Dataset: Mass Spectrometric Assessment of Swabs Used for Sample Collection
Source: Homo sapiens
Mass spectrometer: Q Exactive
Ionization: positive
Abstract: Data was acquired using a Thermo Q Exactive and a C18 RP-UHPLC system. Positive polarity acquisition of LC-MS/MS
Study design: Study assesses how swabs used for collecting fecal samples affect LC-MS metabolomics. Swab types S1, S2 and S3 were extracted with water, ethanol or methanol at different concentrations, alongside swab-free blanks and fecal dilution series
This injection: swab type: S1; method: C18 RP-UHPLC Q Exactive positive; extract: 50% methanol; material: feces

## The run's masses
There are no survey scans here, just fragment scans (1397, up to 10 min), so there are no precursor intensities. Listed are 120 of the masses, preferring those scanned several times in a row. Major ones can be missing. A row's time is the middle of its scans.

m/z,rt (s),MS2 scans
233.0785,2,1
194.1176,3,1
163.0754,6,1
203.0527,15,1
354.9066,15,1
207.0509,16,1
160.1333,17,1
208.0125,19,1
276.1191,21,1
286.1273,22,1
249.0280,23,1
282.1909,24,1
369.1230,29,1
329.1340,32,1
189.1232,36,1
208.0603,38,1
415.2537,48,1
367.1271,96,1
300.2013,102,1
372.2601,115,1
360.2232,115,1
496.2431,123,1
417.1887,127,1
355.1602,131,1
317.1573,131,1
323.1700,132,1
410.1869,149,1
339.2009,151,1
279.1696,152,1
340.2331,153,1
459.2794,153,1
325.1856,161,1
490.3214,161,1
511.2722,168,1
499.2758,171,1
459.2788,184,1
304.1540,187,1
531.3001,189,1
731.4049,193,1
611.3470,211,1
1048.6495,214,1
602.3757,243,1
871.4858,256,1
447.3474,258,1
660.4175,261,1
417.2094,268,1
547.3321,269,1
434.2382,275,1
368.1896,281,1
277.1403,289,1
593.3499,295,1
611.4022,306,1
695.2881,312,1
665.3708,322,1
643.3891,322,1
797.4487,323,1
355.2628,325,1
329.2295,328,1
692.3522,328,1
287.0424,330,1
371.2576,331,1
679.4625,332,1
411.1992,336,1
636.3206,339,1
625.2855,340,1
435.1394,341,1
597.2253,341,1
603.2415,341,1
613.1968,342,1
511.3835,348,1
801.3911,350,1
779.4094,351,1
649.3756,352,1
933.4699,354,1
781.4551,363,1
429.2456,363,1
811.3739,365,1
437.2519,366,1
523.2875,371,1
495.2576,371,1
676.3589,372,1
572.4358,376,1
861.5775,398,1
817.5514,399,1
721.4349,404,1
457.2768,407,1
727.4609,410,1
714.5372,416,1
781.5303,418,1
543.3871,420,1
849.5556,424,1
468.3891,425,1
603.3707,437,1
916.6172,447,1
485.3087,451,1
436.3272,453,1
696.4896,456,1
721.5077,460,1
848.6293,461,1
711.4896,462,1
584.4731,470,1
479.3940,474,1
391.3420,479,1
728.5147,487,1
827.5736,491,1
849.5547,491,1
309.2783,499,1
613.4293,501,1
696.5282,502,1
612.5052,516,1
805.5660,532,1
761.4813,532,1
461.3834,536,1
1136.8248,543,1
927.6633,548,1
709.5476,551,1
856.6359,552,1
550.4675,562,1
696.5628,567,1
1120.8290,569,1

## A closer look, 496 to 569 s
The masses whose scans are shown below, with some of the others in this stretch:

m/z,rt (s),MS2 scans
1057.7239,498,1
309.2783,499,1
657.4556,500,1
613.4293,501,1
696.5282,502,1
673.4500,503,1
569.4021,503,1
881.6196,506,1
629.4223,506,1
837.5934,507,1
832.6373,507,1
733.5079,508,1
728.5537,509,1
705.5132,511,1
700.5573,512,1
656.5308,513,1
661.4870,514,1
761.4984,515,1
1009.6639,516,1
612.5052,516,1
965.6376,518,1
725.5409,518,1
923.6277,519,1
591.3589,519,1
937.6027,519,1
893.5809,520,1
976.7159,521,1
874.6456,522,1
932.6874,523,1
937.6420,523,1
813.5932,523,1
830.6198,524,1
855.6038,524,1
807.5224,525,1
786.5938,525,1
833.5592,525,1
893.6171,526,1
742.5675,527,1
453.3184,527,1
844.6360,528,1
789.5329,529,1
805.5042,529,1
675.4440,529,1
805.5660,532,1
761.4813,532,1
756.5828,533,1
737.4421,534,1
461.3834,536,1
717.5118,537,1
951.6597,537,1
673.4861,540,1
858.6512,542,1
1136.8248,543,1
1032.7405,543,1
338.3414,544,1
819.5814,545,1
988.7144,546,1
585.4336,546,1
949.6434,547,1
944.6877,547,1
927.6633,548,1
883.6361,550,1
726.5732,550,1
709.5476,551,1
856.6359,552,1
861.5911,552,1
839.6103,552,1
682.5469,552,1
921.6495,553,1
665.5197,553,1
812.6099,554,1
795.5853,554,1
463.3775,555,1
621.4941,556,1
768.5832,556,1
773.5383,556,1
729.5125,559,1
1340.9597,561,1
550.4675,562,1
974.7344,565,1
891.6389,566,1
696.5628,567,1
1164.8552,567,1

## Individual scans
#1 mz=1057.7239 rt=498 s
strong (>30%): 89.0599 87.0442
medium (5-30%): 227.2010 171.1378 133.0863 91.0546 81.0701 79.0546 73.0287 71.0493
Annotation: [M+Na]+ of C52H106O19; a weak lead is CCCCCCCCCCCCCCCCOCCOCCOCCOCCOCCOCCOCCOCCOCCOCCOCCOCCOCCOCCOCCOCCOCCOCCO or something close to it. Class: Organooxygen compounds. Another ion of the same compound would help confirm this.
Peak formulas, by exact mass:
  227.2010 C14H27O2+
  171.1378 C10H19O2+
  91.0546 C7H7+
  89.0599 C4H9O2+
  87.0442 C4H7O2+
  81.0701 C6H9+
  79.0546 C6H7+
  73.0287 C3H5O2+
  71.0493 C4H7O+

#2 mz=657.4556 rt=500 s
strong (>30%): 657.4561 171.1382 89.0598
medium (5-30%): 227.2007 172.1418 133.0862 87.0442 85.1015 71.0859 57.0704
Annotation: Ion C34H66NaO10+, likely [M+Na]+ of C34H66O10; structure open. Another ion of the same compound would help confirm this.
Peak formulas, by exact mass:
  657.4561 C34H66NaO10+ (precursor)
  227.2007 C14H27O2+
  171.1382 C10H19O2+
  87.0442 C4H7O2+
  85.1015 C6H13+
  71.0859 C5H11+
  57.0704 C4H9+

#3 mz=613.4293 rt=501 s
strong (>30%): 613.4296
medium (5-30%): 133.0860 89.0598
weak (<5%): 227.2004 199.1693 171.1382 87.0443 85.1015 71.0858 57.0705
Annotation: Best ion formula, uncertain: C32H62NaO9+. Another ion of the same compound would help confirm this.
Peak formulas, by exact mass:
  613.4296 C32H62NaO9+ (precursor)
  227.2004 C14H27O2+
  199.1693 C12H23O2+
  171.1382 C10H19O2+
  87.0443 C4H7O2+
  85.1015 C6H13+
  71.0858 C5H11+
  57.0705 C4H9+

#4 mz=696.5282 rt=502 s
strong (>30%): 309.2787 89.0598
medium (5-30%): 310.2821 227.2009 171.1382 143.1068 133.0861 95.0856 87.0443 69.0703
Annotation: [M+NH4]+ of C36H70O11; a weak lead is CCCCCCCCC=CCCCCCCCC(=O)OCCOCCOCCOCCOCCOCCOCCOCCOCCO or something close to it. Class: Fatty Acyls.
Peak formulas, by exact mass:
  309.2787 C20H37O2+
  227.2009 C14H27O2+
  171.1382 C10H19O2+
  143.1068 C8H15O2+
  95.0856 C7H11+
  89.0598 C4H9O2+
  87.0443 C4H7O2+
  69.0703 C5H9+

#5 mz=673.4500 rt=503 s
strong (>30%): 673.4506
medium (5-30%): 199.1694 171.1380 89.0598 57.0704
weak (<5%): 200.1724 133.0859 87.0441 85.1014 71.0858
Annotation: Best ion formula, uncertain: C34H66NaO11+. Another ion of the same compound would help confirm this.
Peak formulas, by exact mass:
  673.4506 C34H66NaO11+ (precursor)
  199.1694 C12H23O2+
  171.1380 C10H19O2+
  89.0598 C4H9O2+
  87.0441 C4H7O2+
  85.1014 C6H13+
  71.0858 C5H11+
  57.0704 C4H9+

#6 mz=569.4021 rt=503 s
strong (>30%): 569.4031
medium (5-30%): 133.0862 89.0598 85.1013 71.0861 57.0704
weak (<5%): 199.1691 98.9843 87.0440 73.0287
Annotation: Ion C30H58NaO8+, likely [M+Na]+ of C30H58O8; structure open. Another ion of the same compound would help confirm this.
Peak formulas, by exact mass:
  569.4031 C30H58NaO8+ (precursor)
  199.1691 C12H23O2+
  87.0440 C4H7O2+
  85.1013 C6H13+
  73.0287 C3H5O2+
  71.0861 C5H11+
  57.0704 C4H9+

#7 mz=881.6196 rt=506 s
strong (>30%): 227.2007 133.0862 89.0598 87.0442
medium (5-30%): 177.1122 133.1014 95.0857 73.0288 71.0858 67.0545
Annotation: Ion C44H90NaO15+, likely [M+Na]+ of C44H90O15; structure open. Another ion of the same compound would help confirm this.
Peak formulas, by exact mass:
  227.2007 C14H27O2+
  95.0857 C7H11+
  89.0598 C4H9O2+
  87.0442 C4H7O2+
  73.0288 C3H5O2+
  71.0858 C5H11+
  67.0545 C5H7+

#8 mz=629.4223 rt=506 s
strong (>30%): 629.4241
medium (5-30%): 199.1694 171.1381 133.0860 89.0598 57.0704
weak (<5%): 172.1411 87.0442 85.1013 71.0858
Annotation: Ion C32H62NaO10+, likely [M+Na]+ of C32H62O10; structure open. Another ion of the same compound would help confirm this.
Peak formulas, by exact mass:
  629.4241 C32H62NaO10+ (precursor)
  199.1694 C12H23O2+
  171.1381 C10H19O2+
  89.0598 C4H9O2+
  87.0442 C4H7O2+
  85.1013 C6H13+
  71.0858 C5H11+
  57.0704 C4H9+

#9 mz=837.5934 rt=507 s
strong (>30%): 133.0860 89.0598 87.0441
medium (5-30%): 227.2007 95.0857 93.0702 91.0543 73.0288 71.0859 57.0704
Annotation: Ion C42H86NaO14+, likely [M+Na]+ of C42H86O14; structure open. Class: Organooxygen compounds. Another ion of the same compound would help confirm this.
Peak formulas, by exact mass:
  227.2007 C14H27O2+
  95.0857 C7H11+
  93.0702 C7H9+
  91.0543 C7H7+
  89.0598 C4H9O2+
  87.0441 C4H7O2+
  73.0288 C3H5O2+
  71.0859 C5H11+
  57.0704 C4H9+

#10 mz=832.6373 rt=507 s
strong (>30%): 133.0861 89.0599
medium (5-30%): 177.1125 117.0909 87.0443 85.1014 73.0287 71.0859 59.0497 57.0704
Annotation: Comes out with scan 9, and together they fit one molecule, C42H86O14, as [M+Na]+ there and [M+NH4]+ here. [M+NH4]+ of C42H86O14; a weak lead is CCCCCCCCCCCCCCCCOCCOCCOCCOCCOCCOCCOCCOCCOCCOCCOCCOCCOCCO or something close to it. Class: Organooxygen compounds.
Peak formulas, by exact mass:
  117.0909 C6H13O2+
  89.0599 C4H9O2+
  87.0443 C4H7O2+
  85.1014 C6H13+
  73.0287 C3H5O2+
  71.0859 C5H11+
  59.0497 C3H7O+
  57.0704 C4H9+

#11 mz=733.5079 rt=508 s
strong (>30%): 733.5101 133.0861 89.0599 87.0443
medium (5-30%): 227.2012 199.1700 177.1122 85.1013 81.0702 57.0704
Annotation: Ion C37H74NaO12+, likely [M+Na]+ of C37H74O12; structure open. Another ion of the same compound would help confirm this.
Peak formulas, by exact mass:
  733.5101 C37H74NaO12+ (precursor)
  227.2012 C14H27O2+
  199.1700 C12H23O2+
  89.0599 C4H9O2+
  87.0443 C4H7O2+
  85.1013 C6H13+
  81.0702 C6H9+
  57.0704 C4H9+

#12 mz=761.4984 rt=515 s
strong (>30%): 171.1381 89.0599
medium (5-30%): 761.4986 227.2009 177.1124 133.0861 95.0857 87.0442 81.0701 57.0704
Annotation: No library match. Formula: undetermined. Small ions: 171.1381 C10H19O2+, 95.0857 C7H11+, 89.0599 C4H9O2+, 87.0442 C4H7O2+, 81.0701 C6H9+, 57.0704 C4H9+.

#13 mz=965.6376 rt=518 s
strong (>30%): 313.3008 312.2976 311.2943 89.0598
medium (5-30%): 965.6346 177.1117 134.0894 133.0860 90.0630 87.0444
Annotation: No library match. Formula: undetermined. Small ions: 89.0598 C4H9O2+, 87.0444 C4H7O2+.

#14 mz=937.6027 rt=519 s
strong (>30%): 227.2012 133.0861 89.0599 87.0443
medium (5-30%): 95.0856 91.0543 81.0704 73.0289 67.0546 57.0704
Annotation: Ion C46H90NaO17+, likely [M+Na]+ of C46H90O17; structure open. Class: Carboxylic acids and derivatives. Another ion of the same compound would help confirm this.
Peak formulas, by exact mass:
  227.2012 C14H27O2+
  95.0856 C7H11+
  91.0543 C7H7+
  89.0599 C4H9O2+
  87.0443 C4H7O2+
  81.0704 C6H9+
  73.0289 C3H5O2+
  67.0546 C5H7+
  57.0704 C4H9+

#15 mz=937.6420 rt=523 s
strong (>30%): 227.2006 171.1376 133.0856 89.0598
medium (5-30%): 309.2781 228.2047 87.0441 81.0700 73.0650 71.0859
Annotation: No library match. Formula: undetermined. Small ions: 89.0598 C4H9O2+, 87.0441 C4H7O2+, 81.0700 C6H9+, 73.0650 C4H9O+, 71.0859 C5H11+.

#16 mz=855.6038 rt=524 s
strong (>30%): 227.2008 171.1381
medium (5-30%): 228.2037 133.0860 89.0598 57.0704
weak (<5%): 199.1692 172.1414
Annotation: Likely CCCCCCCCCCCC(=O)OCCOCCOCCOCCOCCOCCOCCOCCOCCOCCOCCOCCOC(=O)CCCCCCC or a close isomer (C44H86O15, [M+H]+).
Peak formulas, by exact mass:
  227.2008 C14H27O2+
  199.1692 C12H23O2+
  171.1381 C10H19O2+
  89.0598 C4H9O2+
  57.0704 C4H9+

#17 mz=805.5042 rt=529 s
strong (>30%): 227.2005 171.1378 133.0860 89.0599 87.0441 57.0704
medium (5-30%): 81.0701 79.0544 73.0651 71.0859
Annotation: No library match. Formula: undetermined. Small ions: 171.1378 C10H19O2+, 89.0599 C4H9O2+, 87.0441 C4H7O2+, 81.0701 C6H9+, 79.0544 C6H7+, 73.0651 C4H9O+, 71.0859 C5H11+, 57.0704 C4H9+.

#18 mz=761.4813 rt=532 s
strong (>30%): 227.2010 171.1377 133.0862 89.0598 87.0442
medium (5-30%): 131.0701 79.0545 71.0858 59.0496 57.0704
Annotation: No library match. Formula: undetermined. Small ions: 131.0701 C6H11O3+, 89.0598 C4H9O2+, 87.0442 C4H7O2+, 79.0545 C6H7+, 71.0858 C5H11+, 59.0496 C3H7O+, 57.0704 C4H9+.

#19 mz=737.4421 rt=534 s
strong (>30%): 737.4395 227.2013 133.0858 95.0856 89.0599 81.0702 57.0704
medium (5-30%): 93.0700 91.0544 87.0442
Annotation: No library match. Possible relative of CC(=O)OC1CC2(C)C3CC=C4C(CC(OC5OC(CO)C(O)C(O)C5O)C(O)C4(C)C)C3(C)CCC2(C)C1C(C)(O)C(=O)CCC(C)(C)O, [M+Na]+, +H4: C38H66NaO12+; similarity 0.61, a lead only. Formula: undetermined. Small ions: 95.0856 C7H11+, 93.0700 C7H9+, 91.0544 C7H7+, 89.0599 C4H9O2+, 87.0442 C4H7O2+, 81.0702 C6H9+, 57.0704 C4H9+.

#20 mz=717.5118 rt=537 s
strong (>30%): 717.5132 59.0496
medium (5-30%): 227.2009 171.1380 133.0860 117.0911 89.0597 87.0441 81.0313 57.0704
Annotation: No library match. Formula: undetermined. Small ions: 171.1380 C10H19O2+, 117.0911 C6H13O2+, 89.0597 C4H9O2+, 87.0441 C4H7O2+, 59.0496 C3H7O+, 57.0704 C4H9+.

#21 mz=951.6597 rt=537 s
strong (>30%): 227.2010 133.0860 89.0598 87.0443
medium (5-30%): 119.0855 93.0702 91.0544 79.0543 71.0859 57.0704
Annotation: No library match. Formula: undetermined. Small ions: 119.0855 C9H11+, 93.0702 C7H9+, 91.0544 C7H7+, 89.0598 C4H9O2+, 87.0443 C4H7O2+, 79.0543 C6H7+, 71.0859 C5H11+, 57.0704 C4H9+.

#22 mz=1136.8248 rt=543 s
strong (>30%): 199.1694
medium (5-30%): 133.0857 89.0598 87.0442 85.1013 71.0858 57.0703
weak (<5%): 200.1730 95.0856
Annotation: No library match. Formula: undetermined. Small ions: 89.0598 C4H9O2+, 87.0442 C4H7O2+, 85.1013 C6H13+, 71.0858 C5H11+, 57.0703 C4H9+.

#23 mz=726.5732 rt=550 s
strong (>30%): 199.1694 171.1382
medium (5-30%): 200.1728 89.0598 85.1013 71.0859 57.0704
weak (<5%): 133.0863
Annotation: [M+NH4]+ of C38H76O11; a weak lead is CCCCCCCCCCOCCOCCOCCOCCOCCOCCOCCOCCOCCOC(=O)CCCCCCCCC or something close to it.
Peak formulas, by exact mass:
  199.1694 C12H23O2+
  171.1382 C10H19O2+
  85.1013 C6H13+
  71.0859 C5H11+
  57.0704 C4H9+

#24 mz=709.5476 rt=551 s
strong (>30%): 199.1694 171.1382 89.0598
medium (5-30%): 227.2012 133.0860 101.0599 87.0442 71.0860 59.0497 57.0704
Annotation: Comes out with scan 23, and together they fit one molecule, C38H76O11, as [M+NH4]+ there and [M+H]+ here. From this scan alone: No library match. Candidate ion formulas, none certain: C37H78N2O8P+ 0.18. Small ions: 171.1382 C10H19O2+, 101.0599 C5H9O2+, 89.0598 C4H9O2+, 87.0442 C4H7O2+, 71.0860 C5H11+, 59.0497 C3H7O+, 57.0704 C4H9+.

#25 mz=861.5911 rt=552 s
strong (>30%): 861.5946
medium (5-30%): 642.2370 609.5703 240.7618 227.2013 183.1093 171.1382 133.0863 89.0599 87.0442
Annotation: Ion C44H86NaO14+, likely [M+Na]+ of C44H86O14; structure open. Another ion of the same compound would help confirm this.
Peak formulas, by exact mass:
  861.5946 C44H86NaO14+ (precursor)
  227.2013 C14H27O2+
  171.1382 C10H19O2+
  89.0599 C4H9O2+
  87.0442 C4H7O2+

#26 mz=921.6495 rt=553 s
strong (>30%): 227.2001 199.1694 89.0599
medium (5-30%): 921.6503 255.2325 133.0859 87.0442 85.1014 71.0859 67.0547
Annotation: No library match. Formula: undetermined. Small ions: 89.0599 C4H9O2+, 87.0442 C4H7O2+, 85.1014 C6H13+, 71.0859 C5H11+, 67.0547 C5H7+.

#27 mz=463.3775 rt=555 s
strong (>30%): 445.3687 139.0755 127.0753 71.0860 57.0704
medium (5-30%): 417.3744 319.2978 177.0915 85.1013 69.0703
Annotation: The ion is C29H51O4+.
Peak formulas, by exact mass:
  445.3687 C29H49O3+ (loss of H2O)
  417.3744 C28H49O2+ (loss of CH2O2)
  177.0915 C11H13O2+
  139.0755 C8H11O2+
  127.0753 C7H11O2+
  85.1013 C6H13+
  71.0860 C5H11+
  69.0703 C5H9+
  57.0704 C4H9+

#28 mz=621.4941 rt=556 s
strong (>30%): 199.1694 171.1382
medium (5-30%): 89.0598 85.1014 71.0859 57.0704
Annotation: Best ion formula, uncertain: C34H69O9+. This scan alone may not settle the call.
Peak formulas, by exact mass:
  199.1694 C12H23O2+
  171.1382 C10H19O2+
  85.1014 C6H13+
  71.0859 C5H11+
  57.0704 C4H9+
Chance of each structure for C34H68O9 [M+H]+:
  0.12 CCCCCCCCCCCCCCCCCCCC(=O)OCCOCCOCCOCCOCCOCCOCCO (in silico)
  0.88 none of these

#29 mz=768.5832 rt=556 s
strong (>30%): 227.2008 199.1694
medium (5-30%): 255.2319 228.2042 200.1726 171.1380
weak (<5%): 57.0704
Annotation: Ion C40H82NO12+, likely [M+NH4]+ of C40H78O12; structure open.
Peak formulas, by exact mass:
  255.2319 C16H31O2+
  227.2008 C14H27O2+
  199.1694 C12H23O2+
  171.1380 C10H19O2+
  57.0704 C4H9+
Chance of each structure for C40H78O12 [M+NH4]+:
  0.44 CCCCCCCCCCCC(=O)OCCOCCOCCOCCOCCOCCOCCOCCOCCOC(=O)CCCCCCCCC
  0.08 CCCCCCCCCCCCCC(=O)OCCOCCOCCOCCOCCOCCOCCOCCOCCOC(=O)CCCCCCC (in silico)
  0.48 none of these

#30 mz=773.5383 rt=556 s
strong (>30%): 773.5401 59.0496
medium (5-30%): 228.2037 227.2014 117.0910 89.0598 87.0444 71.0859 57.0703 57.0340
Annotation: Elutes with scan 29, and together they fit one molecule, C40H78O12, as [M+NH4]+ there and [M+Na]+ here. [M+Na]+ of C40H78O12; a weak lead is CCCCCCCCCCCC(=O)OCCOCCOCCOCCOCCOCCOCCOCCOCCOC(=O)CCCCCCCCC or something close to it.
Peak formulas, by exact mass:
  773.5401 C40H78NaO12+ (precursor)
  227.2014 C14H27O2+
  117.0910 C6H13O2+
  89.0598 C4H9O2+
  87.0444 C4H7O2+
  71.0859 C5H11+
  59.0496 C3H7O+
  57.0703 C4H9+
  57.0340 C3H5O+

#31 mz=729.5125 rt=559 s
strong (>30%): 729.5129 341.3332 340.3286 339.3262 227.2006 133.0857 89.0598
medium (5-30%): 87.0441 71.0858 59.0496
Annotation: Ion C38H74NaO11+, likely [M+Na]+ of C38H74O11; structure open. Class: Glycerolipids. Another ion of the same compound would help confirm this.
Peak formulas, by exact mass:
  729.5129 C38H74NaO11+ (precursor)
  339.3262 C22H43O2+
  227.2006 C14H27O2+
  87.0441 C4H7O2+
  71.0858 C5H11+
  59.0496 C3H7O+

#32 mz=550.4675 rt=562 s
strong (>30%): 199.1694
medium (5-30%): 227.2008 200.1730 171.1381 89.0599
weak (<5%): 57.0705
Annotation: Best ion formula, uncertain: C30H64NO7+. Another ion of the same compound would help confirm this.
Peak formulas, by exact mass:
  227.2008 C14H27O2+
  199.1694 C12H23O2+
  171.1381 C10H19O2+
  57.0705 C4H9+

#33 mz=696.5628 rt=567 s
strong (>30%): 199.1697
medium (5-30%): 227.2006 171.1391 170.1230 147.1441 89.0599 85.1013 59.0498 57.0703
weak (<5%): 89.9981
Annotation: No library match. Candidate ion formulas, none certain: C37H78NO10+ 0.38. Small ions: 89.0599 C4H9O2+, 85.1013 C6H13+, 59.0498 C3H7O+, 57.0703 C4H9+.

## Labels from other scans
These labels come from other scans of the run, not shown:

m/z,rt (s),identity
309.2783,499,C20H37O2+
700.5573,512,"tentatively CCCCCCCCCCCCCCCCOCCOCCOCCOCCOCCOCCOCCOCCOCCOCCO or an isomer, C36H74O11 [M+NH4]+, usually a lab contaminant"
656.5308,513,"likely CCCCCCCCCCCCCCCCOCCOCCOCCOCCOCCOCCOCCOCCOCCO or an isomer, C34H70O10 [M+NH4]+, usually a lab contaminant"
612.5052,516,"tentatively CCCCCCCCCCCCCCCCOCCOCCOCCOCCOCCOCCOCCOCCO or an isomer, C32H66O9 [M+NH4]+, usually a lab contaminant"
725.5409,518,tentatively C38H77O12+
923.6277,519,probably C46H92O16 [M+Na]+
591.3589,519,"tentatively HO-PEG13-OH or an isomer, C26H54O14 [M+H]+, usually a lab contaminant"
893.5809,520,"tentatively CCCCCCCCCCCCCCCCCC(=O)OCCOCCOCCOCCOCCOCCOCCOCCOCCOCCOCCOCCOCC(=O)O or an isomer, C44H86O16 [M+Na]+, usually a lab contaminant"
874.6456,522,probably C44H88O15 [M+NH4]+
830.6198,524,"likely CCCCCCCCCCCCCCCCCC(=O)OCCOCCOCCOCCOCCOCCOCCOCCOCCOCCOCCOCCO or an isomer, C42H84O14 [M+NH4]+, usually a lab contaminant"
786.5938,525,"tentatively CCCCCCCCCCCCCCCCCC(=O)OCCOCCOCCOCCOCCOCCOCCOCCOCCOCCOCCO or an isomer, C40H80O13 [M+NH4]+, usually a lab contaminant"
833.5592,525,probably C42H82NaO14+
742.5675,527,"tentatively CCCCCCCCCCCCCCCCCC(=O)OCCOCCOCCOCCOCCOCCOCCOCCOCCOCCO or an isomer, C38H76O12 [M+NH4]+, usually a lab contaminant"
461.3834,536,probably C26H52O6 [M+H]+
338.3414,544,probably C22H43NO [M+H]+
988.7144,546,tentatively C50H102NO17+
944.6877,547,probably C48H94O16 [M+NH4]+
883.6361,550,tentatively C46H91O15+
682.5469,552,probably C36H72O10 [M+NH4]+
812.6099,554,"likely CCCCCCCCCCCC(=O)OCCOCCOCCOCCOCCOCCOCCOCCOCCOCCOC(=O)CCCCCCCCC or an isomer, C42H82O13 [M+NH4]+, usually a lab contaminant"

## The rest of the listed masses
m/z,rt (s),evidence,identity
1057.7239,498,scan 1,"tentatively CCCCCCCCCCCCCCCCOCCOCCOCCOCCOCCOCCOCCOCCOCCOCCOCCOCCOCCOCCOCCOCCOCCOCCO or an isomer, C52H106O19 [M+Na]+, usually a lab contaminant"
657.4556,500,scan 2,probably C34H66O10 [M+Na]+
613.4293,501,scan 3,tentatively C32H62NaO9+
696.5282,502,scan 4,"tentatively CCCCCCCCC=CCCCCCCCC(=O)OCCOCCOCCOCCOCCOCCOCCOCCOCCO or an isomer, C36H70O11 [M+NH4]+, usually a lab contaminant"
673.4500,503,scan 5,"tentatively C34H66NaO11+, in a PEG-type series, so probably a contaminant"
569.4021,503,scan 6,probably C30H58O8 [M+Na]+
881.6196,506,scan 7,probably C44H90O15 [M+Na]+
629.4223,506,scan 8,"probably C32H62O10 [M+Na]+, in a PEG-type series, so probably a contaminant"
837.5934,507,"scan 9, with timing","probably [M+Na]+ of the molecule that gives 832.6373 (C42H86O14), usually a lab contaminant"
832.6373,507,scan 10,"tentatively CCCCCCCCCCCCCCCCOCCOCCOCCOCCOCCOCCOCCOCCOCCOCCOCCOCCOCCO or an isomer, C42H86O14 [M+NH4]+, usually a lab contaminant"
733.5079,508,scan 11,probably C37H74O12 [M+Na]+
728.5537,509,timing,probably [M+NH4]+ of the molecule that gives 733.5079 (C37H74O12)
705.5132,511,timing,"probably [M+Na]+ of the molecule that gives 700.5573 (C36H74O11), usually a lab contaminant"
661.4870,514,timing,"probably [M+Na]+ of the molecule that gives 656.5308 (likely CCCCCCCCCCCCCCCCOCCOCCOCCOCCOCCOCCOCCOCCOCCO or an isomer), usually a lab contaminant"
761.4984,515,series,"probably an ethoxylated polymer, one of a series 44.026 Da apart in neutral mass"
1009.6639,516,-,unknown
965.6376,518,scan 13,unknown
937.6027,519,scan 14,probably C46H90O17 [M+Na]+
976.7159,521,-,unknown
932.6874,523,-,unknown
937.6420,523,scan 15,unknown
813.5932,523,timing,"probably [M+H]+ of the molecule that gives 830.6198 (C42H84O14), usually a lab contaminant"
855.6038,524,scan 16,"likely CCCCCCCCCCCC(=O)OCCOCCOCCOCCOCCOCCOCCOCCOCCOCCOCCOCCOC(=O)CCCCCCC or an isomer, C44H86O15 [M+H]+, usually a lab contaminant"
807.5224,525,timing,"probably [M+K]+ of the molecule that gives 786.5938 (C40H80O13), usually a lab contaminant"
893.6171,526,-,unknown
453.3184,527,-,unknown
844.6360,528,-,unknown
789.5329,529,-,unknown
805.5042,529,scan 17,unknown
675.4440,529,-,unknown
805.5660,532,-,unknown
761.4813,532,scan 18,unknown
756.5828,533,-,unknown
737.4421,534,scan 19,unknown
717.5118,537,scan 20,unknown
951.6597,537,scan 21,unknown
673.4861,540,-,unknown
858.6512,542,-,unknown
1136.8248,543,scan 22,unknown
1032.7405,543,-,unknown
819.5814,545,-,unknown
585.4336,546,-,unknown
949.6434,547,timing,probably [M+Na]+ of the molecule that gives 944.6877 (C48H94O16)
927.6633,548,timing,probably [M+H]+ of the molecule that gives 944.6877 (C48H94O16)
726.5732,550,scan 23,"tentatively CCCCCCCCCCOCCOCCOCCOCCOCCOCCOCCOCCOCCOC(=O)CCCCCCCCC or an isomer, C38H76O11 [M+NH4]+, usually a lab contaminant"
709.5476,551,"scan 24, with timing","probably [M+H]+ of the molecule that gives 726.5732 (C38H76O11), usually a lab contaminant"
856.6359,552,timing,probably [M+NH4]+ of the molecule that gives 861.5911 (C44H86O14)
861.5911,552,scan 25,probably C44H86O14 [M+Na]+
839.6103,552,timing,probably [M+H]+ of the molecule that gives 861.5911 (C44H86O14)
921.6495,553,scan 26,unknown
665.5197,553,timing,probably [M+H]+ of the molecule that gives 682.5469 (C36H72O10)
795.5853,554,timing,"probably [M+H]+ of the molecule that gives 812.6099 (C42H82O13), usually a lab contaminant"
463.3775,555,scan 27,C29H51O4+
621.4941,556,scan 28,tentatively C34H69O9+
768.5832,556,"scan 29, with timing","probably [M+NH4]+ of the molecule that gives 773.5383 (C40H78O12), usually a lab contaminant"
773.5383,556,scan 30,"tentatively CCCCCCCCCCCC(=O)OCCOCCOCCOCCOCCOCCOCCOCCOCCOC(=O)CCCCCCCCC or an isomer, C40H78O12 [M+Na]+, usually a lab contaminant"
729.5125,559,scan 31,probably C38H74O11 [M+Na]+
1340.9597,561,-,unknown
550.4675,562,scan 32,tentatively C30H64NO7+
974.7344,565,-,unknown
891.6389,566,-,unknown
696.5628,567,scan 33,unknown
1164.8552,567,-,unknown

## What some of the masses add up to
- At 507 s, 2 masses probably come from one molecule, tentatively CCCCCCCCCCCCCCCCOCCOCCOCCOCCOCCOCCOCCOCCOCCOCCOCCOCCOCCO or an isomer (C42H86O14), usually a lab contaminant: 832.6373 [M+NH4]+ and 837.5934 [M+Na]+.
- At 508 s, 2 masses probably come from one molecule, C37H74O12: 733.5079 [M+Na]+ and 728.5537 [M+NH4]+.
- At 512 s, 2 masses probably come from one molecule, tentatively CCCCCCCCCCCCCCCCOCCOCCOCCOCCOCCOCCOCCOCCOCCOCCO or an isomer (C36H74O11), usually a lab contaminant: 700.5573 [M+NH4]+ and 705.5132 [M+Na]+.
- At 513 s, 2 masses probably come from one molecule, likely CCCCCCCCCCCCCCCCOCCOCCOCCOCCOCCOCCOCCOCCOCCO or an isomer (C34H70O10), usually a lab contaminant: 656.5308 [M+NH4]+ and 661.4870 [M+Na]+.
- At 524 s, 2 masses probably come from one molecule, likely CCCCCCCCCCCCCCCCCC(=O)OCCOCCOCCOCCOCCOCCOCCOCCOCCOCCOCCOCCO or an isomer (C42H84O14), usually a lab contaminant: 830.6198 [M+NH4]+ and 813.5932 [M+H]+.
- At 525 s, 2 masses probably come from one molecule, tentatively CCCCCCCCCCCCCCCCCC(=O)OCCOCCOCCOCCOCCOCCOCCOCCOCCOCCOCCO or an isomer (C40H80O13), usually a lab contaminant: 786.5938 [M+NH4]+ and 807.5224 [M+K]+.
- At 547 s, 3 masses probably come from one molecule, C48H94O16: 944.6877 [M+NH4]+, 927.6633 [M+H]+ and 949.6434 [M+Na]+.
- At 550 s, 2 masses probably come from one molecule, tentatively CCCCCCCCCCOCCOCCOCCOCCOCCOCCOCCOCCOCCOC(=O)CCCCCCCCC or an isomer (C38H76O11), usually a lab contaminant: 726.5732 [M+NH4]+ and 709.5476 [M+H]+.
- At 552 s, 3 masses probably come from one molecule, C44H86O14: 861.5911 [M+Na]+, 839.6103 [M+H]+ and 856.6359 [M+NH4]+.
- At 552 s, 2 masses probably come from one molecule, C36H72O10: 682.5469 [M+NH4]+ and 665.5197 [M+H]+.
- At 554 s, 2 masses probably come from one molecule, likely CCCCCCCCCCCC(=O)OCCOCCOCCOCCOCCOCCOCCOCCOCCOCCOC(=O)CCCCCCCCC or an isomer (C42H82O13), usually a lab contaminant: 812.6099 [M+NH4]+ and 795.5853 [M+H]+.
- At 556 s, 2 masses probably come from one molecule, tentatively CCCCCCCCCCCC(=O)OCCOCCOCCOCCOCCOCCOCCOCCOCCOC(=O)CCCCCCCCC or an isomer (C40H78O12), usually a lab contaminant: 773.5383 [M+Na]+ and 768.5832 [M+NH4]+.